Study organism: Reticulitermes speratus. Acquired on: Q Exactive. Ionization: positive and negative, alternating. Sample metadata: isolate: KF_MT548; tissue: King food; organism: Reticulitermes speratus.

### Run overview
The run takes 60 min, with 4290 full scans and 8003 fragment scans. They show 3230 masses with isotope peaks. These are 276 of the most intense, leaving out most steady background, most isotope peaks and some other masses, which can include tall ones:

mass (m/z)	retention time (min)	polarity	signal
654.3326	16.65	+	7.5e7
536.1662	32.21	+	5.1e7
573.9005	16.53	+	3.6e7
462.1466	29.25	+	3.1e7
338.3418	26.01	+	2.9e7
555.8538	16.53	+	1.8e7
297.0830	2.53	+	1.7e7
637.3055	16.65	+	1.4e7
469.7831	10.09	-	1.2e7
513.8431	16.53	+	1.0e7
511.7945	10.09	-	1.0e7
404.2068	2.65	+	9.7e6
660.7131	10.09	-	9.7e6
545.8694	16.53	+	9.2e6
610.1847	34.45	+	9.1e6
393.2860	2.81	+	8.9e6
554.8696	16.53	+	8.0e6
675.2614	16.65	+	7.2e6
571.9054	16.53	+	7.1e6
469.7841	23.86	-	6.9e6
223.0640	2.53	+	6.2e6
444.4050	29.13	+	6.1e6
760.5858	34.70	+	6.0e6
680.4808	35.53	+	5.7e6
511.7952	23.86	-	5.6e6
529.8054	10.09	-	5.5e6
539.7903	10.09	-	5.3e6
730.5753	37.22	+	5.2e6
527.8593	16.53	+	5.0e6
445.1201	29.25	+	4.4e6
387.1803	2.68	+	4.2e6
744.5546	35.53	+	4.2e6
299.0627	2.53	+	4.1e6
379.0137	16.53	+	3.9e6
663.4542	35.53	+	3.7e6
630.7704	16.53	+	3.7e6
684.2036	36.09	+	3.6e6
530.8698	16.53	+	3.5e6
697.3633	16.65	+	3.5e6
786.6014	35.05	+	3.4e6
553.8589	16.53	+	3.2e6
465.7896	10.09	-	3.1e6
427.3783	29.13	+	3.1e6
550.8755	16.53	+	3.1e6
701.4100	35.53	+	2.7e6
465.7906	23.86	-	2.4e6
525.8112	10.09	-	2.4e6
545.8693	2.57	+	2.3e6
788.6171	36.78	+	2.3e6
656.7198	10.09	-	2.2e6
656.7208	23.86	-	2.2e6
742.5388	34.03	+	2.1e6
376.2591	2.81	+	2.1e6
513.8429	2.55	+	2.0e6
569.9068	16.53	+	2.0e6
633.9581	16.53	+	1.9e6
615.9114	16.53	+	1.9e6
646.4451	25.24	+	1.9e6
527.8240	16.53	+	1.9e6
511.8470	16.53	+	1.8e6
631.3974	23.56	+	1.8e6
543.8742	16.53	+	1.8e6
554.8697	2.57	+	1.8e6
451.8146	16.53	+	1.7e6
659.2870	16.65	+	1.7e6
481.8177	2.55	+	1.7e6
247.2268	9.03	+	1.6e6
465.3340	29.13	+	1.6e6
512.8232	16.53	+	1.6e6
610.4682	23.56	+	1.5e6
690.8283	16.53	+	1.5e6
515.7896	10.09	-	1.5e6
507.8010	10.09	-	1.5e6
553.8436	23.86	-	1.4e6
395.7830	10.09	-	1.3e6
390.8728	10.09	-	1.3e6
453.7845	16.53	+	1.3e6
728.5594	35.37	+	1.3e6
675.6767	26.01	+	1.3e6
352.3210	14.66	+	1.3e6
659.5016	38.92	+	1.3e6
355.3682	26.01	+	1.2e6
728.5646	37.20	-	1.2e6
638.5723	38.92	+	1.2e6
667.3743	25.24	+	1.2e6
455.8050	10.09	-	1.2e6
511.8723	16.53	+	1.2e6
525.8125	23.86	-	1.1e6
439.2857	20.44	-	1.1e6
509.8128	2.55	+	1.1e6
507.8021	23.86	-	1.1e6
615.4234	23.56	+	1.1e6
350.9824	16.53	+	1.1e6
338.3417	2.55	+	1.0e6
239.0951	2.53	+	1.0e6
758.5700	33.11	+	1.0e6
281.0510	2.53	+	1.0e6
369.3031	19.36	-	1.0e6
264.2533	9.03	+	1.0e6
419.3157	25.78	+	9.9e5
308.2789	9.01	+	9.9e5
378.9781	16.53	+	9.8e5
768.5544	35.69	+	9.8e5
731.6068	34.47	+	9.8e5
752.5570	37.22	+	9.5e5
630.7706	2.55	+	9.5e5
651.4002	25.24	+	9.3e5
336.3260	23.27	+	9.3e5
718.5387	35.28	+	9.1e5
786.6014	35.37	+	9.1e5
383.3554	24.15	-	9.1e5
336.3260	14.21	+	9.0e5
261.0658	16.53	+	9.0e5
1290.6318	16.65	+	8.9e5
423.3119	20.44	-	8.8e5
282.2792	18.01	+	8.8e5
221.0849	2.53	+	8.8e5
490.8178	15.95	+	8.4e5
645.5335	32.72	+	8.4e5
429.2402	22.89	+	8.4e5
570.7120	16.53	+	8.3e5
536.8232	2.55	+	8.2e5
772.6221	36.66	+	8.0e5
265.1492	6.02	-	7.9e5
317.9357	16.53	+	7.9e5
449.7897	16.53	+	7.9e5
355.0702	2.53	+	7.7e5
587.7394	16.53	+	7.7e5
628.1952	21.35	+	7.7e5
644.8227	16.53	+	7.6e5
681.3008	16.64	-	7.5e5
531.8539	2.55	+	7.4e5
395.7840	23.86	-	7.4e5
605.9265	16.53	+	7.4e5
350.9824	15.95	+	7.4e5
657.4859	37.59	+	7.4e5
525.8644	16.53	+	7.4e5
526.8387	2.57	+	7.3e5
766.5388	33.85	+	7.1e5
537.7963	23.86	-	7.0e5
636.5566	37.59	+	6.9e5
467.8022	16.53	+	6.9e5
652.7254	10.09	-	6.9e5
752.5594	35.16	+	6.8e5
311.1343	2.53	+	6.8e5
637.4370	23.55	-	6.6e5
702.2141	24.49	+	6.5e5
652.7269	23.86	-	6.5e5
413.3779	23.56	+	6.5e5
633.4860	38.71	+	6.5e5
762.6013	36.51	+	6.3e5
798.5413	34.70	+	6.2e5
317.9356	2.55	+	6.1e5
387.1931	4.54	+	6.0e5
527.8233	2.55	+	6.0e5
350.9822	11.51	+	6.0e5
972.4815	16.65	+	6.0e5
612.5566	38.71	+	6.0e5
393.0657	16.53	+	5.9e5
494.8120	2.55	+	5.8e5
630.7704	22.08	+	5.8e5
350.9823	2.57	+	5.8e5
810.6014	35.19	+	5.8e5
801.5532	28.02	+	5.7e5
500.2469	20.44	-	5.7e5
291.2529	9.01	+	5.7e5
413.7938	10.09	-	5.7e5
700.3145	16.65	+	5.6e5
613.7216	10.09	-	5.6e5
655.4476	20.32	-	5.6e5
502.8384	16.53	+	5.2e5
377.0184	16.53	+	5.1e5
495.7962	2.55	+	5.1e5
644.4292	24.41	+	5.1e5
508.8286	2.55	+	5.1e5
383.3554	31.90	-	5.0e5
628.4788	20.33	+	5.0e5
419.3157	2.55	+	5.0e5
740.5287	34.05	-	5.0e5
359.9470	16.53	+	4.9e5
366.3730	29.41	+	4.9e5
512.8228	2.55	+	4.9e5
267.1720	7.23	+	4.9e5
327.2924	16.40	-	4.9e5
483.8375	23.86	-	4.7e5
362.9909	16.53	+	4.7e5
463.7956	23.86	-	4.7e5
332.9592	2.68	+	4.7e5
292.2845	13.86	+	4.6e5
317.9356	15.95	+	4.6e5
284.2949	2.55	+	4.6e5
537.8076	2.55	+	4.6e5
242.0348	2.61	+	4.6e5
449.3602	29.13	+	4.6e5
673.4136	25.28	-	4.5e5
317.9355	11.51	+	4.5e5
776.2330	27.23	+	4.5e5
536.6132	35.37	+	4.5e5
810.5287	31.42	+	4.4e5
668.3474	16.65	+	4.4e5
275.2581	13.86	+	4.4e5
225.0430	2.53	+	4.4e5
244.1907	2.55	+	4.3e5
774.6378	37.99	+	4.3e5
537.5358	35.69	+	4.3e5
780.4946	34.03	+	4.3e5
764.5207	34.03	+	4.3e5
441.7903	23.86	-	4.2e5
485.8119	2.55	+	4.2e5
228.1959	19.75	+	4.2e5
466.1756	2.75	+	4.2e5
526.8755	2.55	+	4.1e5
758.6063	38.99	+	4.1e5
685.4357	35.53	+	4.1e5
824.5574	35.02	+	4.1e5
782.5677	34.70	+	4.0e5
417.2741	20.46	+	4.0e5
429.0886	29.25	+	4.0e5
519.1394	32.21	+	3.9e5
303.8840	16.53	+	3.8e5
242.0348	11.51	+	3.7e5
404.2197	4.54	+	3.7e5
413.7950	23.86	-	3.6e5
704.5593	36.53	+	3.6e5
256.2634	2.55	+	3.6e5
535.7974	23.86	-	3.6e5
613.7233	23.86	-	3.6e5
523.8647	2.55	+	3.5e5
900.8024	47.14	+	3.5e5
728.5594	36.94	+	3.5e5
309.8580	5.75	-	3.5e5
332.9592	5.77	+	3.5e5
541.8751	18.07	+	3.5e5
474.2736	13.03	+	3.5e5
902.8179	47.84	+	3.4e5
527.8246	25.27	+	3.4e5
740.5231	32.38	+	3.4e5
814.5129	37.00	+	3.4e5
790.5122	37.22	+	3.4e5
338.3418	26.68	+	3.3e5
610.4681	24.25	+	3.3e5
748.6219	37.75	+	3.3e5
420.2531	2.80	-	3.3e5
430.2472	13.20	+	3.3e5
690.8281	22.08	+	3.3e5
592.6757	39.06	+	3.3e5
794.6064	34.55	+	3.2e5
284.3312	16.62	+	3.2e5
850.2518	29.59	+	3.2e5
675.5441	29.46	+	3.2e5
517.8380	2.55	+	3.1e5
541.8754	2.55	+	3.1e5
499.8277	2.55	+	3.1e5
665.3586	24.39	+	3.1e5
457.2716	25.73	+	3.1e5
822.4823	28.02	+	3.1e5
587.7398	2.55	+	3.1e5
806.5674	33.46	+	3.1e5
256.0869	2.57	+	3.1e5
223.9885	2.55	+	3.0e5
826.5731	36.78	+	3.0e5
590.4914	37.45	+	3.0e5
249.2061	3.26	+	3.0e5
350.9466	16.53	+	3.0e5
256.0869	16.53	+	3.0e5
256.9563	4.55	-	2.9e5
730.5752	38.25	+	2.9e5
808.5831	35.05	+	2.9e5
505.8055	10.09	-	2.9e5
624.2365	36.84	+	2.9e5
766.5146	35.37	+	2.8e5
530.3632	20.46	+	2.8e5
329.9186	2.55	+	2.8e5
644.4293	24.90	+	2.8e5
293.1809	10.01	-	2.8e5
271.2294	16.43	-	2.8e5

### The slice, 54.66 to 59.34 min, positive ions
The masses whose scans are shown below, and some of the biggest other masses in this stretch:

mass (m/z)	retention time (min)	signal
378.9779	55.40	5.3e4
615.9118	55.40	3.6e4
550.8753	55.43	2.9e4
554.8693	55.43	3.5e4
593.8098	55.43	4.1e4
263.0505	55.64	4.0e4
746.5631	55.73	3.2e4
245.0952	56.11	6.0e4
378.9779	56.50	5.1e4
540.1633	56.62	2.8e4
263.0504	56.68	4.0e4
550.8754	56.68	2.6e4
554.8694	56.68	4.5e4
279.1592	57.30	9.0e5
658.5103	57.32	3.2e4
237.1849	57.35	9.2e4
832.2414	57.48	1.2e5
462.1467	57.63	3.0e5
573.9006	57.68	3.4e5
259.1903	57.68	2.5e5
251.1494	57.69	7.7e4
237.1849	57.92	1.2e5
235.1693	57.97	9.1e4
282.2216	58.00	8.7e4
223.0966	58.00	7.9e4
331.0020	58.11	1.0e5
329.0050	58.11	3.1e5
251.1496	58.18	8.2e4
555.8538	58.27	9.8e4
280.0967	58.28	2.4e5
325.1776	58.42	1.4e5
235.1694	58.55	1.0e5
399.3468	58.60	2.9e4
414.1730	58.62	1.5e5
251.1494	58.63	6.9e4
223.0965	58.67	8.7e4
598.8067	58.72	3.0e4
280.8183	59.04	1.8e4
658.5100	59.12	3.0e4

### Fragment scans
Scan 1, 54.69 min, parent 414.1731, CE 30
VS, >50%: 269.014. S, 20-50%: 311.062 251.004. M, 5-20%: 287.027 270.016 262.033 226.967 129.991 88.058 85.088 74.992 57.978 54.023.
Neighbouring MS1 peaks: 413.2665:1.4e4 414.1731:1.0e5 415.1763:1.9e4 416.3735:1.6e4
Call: Reads as iron adduct ion (FeC16H38O6S+). This scan alone may not settle the call. Estimated probability 0.76.

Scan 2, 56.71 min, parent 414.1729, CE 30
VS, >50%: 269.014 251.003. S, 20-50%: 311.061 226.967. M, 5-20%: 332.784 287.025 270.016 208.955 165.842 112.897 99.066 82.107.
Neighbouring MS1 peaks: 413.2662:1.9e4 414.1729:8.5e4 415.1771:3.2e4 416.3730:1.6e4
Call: Reads as iron adduct ion (FeC16H38O6S+). This scan alone may not settle the call. Estimated probability 0.76.

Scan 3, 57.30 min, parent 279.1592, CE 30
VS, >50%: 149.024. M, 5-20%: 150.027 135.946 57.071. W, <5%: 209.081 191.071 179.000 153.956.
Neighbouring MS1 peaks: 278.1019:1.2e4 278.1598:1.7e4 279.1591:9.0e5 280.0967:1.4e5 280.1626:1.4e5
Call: Tentatively Dibutyl phthalate, CCCCOC(=O)c1ccccc1C(=O)OCCCC or a related isomer (C16H22O4, [M+H]+). Estimated probability 0.54. Class: Benzene and substituted derivatives.
Assigned peaks: 57.071 = C4H9+ | 149.024 = C8H5O3+ | 209.081 = C11H13O4+ loss of C5H10

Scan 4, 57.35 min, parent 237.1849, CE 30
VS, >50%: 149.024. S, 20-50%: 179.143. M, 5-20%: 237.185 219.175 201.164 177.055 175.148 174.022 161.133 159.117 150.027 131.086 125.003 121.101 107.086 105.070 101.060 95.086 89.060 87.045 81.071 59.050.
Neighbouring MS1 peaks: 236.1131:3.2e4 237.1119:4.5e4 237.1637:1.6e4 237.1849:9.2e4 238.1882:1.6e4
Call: Likely formula C15H24O2 ([M+H]+, ion C15H25O2+). Much of the strong signal is not assigned to this ion.

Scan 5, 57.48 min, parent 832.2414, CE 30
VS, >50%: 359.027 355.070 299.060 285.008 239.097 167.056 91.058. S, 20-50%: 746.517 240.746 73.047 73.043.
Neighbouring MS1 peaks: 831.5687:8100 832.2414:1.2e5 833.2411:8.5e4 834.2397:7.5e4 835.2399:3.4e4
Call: Reads as siloxane background ion. Estimated probability 0.95.

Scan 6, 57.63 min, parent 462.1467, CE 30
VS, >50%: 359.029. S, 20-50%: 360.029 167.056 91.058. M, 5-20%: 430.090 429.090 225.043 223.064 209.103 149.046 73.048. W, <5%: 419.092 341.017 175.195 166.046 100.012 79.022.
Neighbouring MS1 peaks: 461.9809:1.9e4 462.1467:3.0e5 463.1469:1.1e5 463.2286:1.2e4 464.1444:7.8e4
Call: Reads as siloxane background ion. Estimated probability 0.95.

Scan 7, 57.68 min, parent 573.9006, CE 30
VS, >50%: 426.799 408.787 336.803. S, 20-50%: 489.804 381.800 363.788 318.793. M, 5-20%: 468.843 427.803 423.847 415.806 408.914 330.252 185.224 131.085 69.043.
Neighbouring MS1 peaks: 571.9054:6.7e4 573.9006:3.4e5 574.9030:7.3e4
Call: Reads as inorganic or metal-containing ion. Estimated probability 0.80.

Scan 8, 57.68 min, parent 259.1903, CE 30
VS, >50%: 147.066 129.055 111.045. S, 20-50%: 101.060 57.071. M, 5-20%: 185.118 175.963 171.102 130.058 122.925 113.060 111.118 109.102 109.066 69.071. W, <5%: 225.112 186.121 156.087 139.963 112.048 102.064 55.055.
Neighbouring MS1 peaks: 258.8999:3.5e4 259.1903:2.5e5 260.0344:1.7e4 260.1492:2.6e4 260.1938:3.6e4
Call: Likely formula C14H26O4 ([M+H]+, ion C14H27O4+). Estimated probability 0.96. Class: Fatty Acyls.
Assigned peaks: 55.055 = C4H7+ | 57.071 = C4H9+ | 69.071 = C5H9+ | 101.060 = C5H9O2+ | 109.066 = C7H9O+ | 109.102 = C8H13+ | 111.045 = C6H7O2+ | 111.118 = C8H15+ | 113.060 = C6H9O2+ | 129.055 = C6H9O3+ | 147.066 = C6H11O4+ | 171.102 = C9H15O3+ loss of C5H12O | 185.118 = C10H17O3+ loss of C4H10O

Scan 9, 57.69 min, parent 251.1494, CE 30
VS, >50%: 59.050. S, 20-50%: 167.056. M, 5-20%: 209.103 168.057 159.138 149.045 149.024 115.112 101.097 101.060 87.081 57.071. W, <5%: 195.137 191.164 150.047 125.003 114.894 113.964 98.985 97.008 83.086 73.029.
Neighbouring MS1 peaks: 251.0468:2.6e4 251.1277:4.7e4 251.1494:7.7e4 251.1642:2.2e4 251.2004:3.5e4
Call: No formula scored well. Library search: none. The spectrum may be mixed.

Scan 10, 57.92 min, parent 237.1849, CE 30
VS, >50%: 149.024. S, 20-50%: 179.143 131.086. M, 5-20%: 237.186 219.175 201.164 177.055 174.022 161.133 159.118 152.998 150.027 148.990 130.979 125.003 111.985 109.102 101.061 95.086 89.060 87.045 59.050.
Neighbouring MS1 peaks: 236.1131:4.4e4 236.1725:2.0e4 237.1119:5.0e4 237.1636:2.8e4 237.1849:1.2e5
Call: Likely formula C15H24O2 ([M+H]+, ion C15H25O2+). Much of the strong signal is not assigned to this ion.

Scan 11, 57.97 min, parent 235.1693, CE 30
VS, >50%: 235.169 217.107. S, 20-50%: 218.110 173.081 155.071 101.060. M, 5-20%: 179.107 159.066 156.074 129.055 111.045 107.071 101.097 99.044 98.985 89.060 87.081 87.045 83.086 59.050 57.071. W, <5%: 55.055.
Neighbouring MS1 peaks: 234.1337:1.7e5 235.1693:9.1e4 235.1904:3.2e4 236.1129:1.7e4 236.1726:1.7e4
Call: Tentative composition C15H23O2+. This spectrum alone may not be enough to confirm it.

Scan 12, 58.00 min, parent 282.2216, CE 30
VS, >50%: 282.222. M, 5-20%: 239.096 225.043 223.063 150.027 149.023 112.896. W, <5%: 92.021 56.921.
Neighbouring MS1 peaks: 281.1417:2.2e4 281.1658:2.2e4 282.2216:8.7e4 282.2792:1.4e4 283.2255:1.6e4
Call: Reads as siloxane background ion. This scan alone may not settle the call. Estimated probability 0.93.

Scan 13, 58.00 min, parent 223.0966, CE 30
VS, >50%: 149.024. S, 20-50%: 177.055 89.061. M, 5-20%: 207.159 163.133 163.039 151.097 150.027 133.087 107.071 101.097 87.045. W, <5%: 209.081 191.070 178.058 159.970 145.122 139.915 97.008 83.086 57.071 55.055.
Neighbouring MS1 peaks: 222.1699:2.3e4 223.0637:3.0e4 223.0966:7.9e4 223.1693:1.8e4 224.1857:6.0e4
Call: [M+H]+ of C12H14O4, probably Diethyl phthalate, CCOC(=O)c1ccccc1C(=O)OCC. Estimated probability 0.85. Class: Benzene and substituted derivatives.
Assigned peaks: 57.071 = C4H9+ | 87.045 = C4H7O2+ | 89.061 = C4H9O2+ | 107.071 = C4H11O3+ | 149.024 = C8H5O3+ loss of C4H10O | 163.039 = C9H7O3+ loss of C3H8O | 177.055 = C10H9O3+ loss of C2H6O
Candidates for C12H14O4 [M+H]+, with the chance of each: Diethyl phthalate, CCOC(=O)c1ccccc1C(=O)OCC, p=85% | not listed, p=15%

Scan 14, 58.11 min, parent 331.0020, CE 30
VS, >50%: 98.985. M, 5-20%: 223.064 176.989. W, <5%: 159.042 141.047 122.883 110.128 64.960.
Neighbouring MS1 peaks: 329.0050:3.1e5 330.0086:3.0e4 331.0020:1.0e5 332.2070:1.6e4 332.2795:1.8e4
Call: Reads as inorganic or metal-containing ion. This scan alone may not settle the call. Estimated probability 0.78.

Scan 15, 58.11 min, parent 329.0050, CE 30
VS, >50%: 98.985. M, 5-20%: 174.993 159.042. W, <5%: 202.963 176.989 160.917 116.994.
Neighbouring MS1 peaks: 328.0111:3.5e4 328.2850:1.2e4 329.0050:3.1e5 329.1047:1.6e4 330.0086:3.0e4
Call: Ranked ion formulas (unconfirmed): C6H11N4O8P2+ 0.28; C7H11ClN4O7P+ 0.15. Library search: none.

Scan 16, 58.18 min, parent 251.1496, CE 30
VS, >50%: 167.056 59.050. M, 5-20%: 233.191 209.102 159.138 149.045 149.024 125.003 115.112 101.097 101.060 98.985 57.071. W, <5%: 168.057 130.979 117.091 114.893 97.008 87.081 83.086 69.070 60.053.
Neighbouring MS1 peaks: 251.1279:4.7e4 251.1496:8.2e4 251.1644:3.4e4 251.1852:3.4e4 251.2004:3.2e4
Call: No formula scored well. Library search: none. The spectrum may be mixed.

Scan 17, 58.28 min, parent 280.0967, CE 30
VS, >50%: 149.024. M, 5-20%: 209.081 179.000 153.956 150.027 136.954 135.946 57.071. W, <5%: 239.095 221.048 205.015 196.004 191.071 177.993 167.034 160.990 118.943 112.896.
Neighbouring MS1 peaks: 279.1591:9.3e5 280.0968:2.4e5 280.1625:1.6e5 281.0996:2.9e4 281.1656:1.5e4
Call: Ranked ion formulas (unconfirmed): C17H14NO3+ 0.48. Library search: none.

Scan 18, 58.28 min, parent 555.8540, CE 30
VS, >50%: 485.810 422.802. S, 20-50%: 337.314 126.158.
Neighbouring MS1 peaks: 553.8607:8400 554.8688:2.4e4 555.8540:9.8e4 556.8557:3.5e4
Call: Reads as inorganic or metal-containing ion. Estimated probability 0.65.

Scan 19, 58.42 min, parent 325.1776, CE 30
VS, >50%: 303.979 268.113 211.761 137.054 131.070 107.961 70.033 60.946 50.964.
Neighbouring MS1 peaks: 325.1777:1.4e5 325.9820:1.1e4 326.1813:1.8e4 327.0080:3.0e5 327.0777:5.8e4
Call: The ion is C16H30KO4+. This ion alone may not settle the call. Much of the strong signal is not assigned to this ion.

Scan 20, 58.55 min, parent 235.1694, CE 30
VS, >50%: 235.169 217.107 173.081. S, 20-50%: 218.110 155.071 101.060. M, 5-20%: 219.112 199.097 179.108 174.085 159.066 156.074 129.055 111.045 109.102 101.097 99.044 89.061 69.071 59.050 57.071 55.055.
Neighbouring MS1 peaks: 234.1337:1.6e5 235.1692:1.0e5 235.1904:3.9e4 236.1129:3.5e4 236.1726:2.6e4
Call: The ion is C15H23O2+. This ion alone may not settle the call. Much of the strong signal is not assigned to this ion.

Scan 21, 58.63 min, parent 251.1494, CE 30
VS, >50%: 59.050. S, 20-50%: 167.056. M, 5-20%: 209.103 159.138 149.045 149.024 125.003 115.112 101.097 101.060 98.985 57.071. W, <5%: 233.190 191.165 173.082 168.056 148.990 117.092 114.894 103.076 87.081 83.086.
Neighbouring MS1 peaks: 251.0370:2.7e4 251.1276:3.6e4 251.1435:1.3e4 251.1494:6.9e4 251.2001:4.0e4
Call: No formula scored well. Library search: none. The spectrum may be mixed.

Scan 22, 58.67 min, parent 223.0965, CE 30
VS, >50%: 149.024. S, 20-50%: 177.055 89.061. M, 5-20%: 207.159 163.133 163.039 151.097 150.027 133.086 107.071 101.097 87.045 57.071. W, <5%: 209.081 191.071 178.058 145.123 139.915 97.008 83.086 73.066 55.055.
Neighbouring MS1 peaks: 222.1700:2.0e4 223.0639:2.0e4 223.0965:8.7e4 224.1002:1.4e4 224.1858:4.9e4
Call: [M+H]+ of C12H14O4, probably Diethyl phthalate, CCOC(=O)c1ccccc1C(=O)OCC. Estimated probability 0.85. Class: Benzene and substituted derivatives.
Assigned peaks: 57.071 = C4H9+ | 87.045 = C4H7O2+ | 89.061 = C4H9O2+ | 107.071 = C4H11O3+ | 149.024 = C8H5O3+ loss of C4H10O | 163.039 = C9H7O3+ loss of C3H8O | 177.055 = C10H9O3+ loss of C2H6O | 209.081 = C11H13O4+ loss of CH2
Candidates for C12H14O4 [M+H]+, with the chance of each: Diethyl phthalate, CCOC(=O)c1ccccc1C(=O)OCC, p=85% | not listed, p=15%

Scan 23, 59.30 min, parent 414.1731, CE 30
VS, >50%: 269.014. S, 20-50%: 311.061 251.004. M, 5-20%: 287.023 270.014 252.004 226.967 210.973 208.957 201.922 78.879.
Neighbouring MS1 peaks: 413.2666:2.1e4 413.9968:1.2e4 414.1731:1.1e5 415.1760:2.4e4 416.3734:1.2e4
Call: Reads as iron adduct ion (FeC16H38O6S+). Estimated probability 0.77.

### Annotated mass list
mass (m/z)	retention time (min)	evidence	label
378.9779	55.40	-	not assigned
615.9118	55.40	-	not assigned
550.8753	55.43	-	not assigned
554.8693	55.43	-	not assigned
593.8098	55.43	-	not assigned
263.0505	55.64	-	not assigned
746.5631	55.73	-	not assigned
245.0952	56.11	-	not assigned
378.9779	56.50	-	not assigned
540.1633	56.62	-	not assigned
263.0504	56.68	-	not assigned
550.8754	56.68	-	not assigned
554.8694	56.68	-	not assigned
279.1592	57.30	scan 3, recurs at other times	tentatively Dibutyl phthalate or an isomer, C16H22O4 [M+H]+, usually a lab contaminant (perhaps background, or a peak's tail)
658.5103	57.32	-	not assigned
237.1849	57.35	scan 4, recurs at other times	probably C15H24O2 [M+H]+ (the spectrum may be mixed) (perhaps background, or a peak's tail)
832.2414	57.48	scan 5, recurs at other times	probably a siloxane background ion (perhaps background, or a peak's tail)
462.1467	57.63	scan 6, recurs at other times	probably a siloxane background ion (perhaps background, or a peak's tail)
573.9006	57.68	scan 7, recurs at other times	probably an inorganic or metal-containing ion (perhaps background, or a peak's tail)
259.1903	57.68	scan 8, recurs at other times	probably C14H26O4 [M+H]+ (perhaps background, or a peak's tail)
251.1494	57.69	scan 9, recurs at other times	not assigned (perhaps background, or a peak's tail)
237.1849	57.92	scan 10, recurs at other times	probably C15H24O2 [M+H]+ (the spectrum may be mixed) (perhaps background, or a peak's tail)
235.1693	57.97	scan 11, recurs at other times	tentatively C15H23O2+ (perhaps background, or a peak's tail)
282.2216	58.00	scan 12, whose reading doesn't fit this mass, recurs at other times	not assigned (perhaps background, or a peak's tail)
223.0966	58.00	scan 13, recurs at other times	likely Diethyl phthalate, C12H14O4 [M+H]+, usually a lab contaminant (perhaps background, or a peak's tail)
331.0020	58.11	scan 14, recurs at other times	probably an inorganic or metal-containing ion (perhaps background, or a peak's tail)
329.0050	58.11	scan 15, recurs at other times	not assigned (perhaps background, or a peak's tail)
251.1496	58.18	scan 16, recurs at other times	not assigned (perhaps background, or a peak's tail)
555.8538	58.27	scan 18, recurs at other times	probably an inorganic or metal-containing ion (perhaps background, or a peak's tail)
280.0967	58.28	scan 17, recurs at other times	not assigned (perhaps background, or a peak's tail)
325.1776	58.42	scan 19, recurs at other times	probably C16H30KO4+ (the spectrum may be mixed) (perhaps background, or a peak's tail)
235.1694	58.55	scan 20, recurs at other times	probably C15H23O2+ (the spectrum may be mixed) (perhaps background, or a peak's tail)
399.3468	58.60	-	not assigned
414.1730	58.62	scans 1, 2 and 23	probably an iron adduct ion
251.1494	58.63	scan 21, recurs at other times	not assigned (perhaps background, or a peak's tail)
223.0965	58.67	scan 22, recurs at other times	likely Diethyl phthalate, C12H14O4 [M+H]+, usually a lab contaminant (perhaps background, or a peak's tail)
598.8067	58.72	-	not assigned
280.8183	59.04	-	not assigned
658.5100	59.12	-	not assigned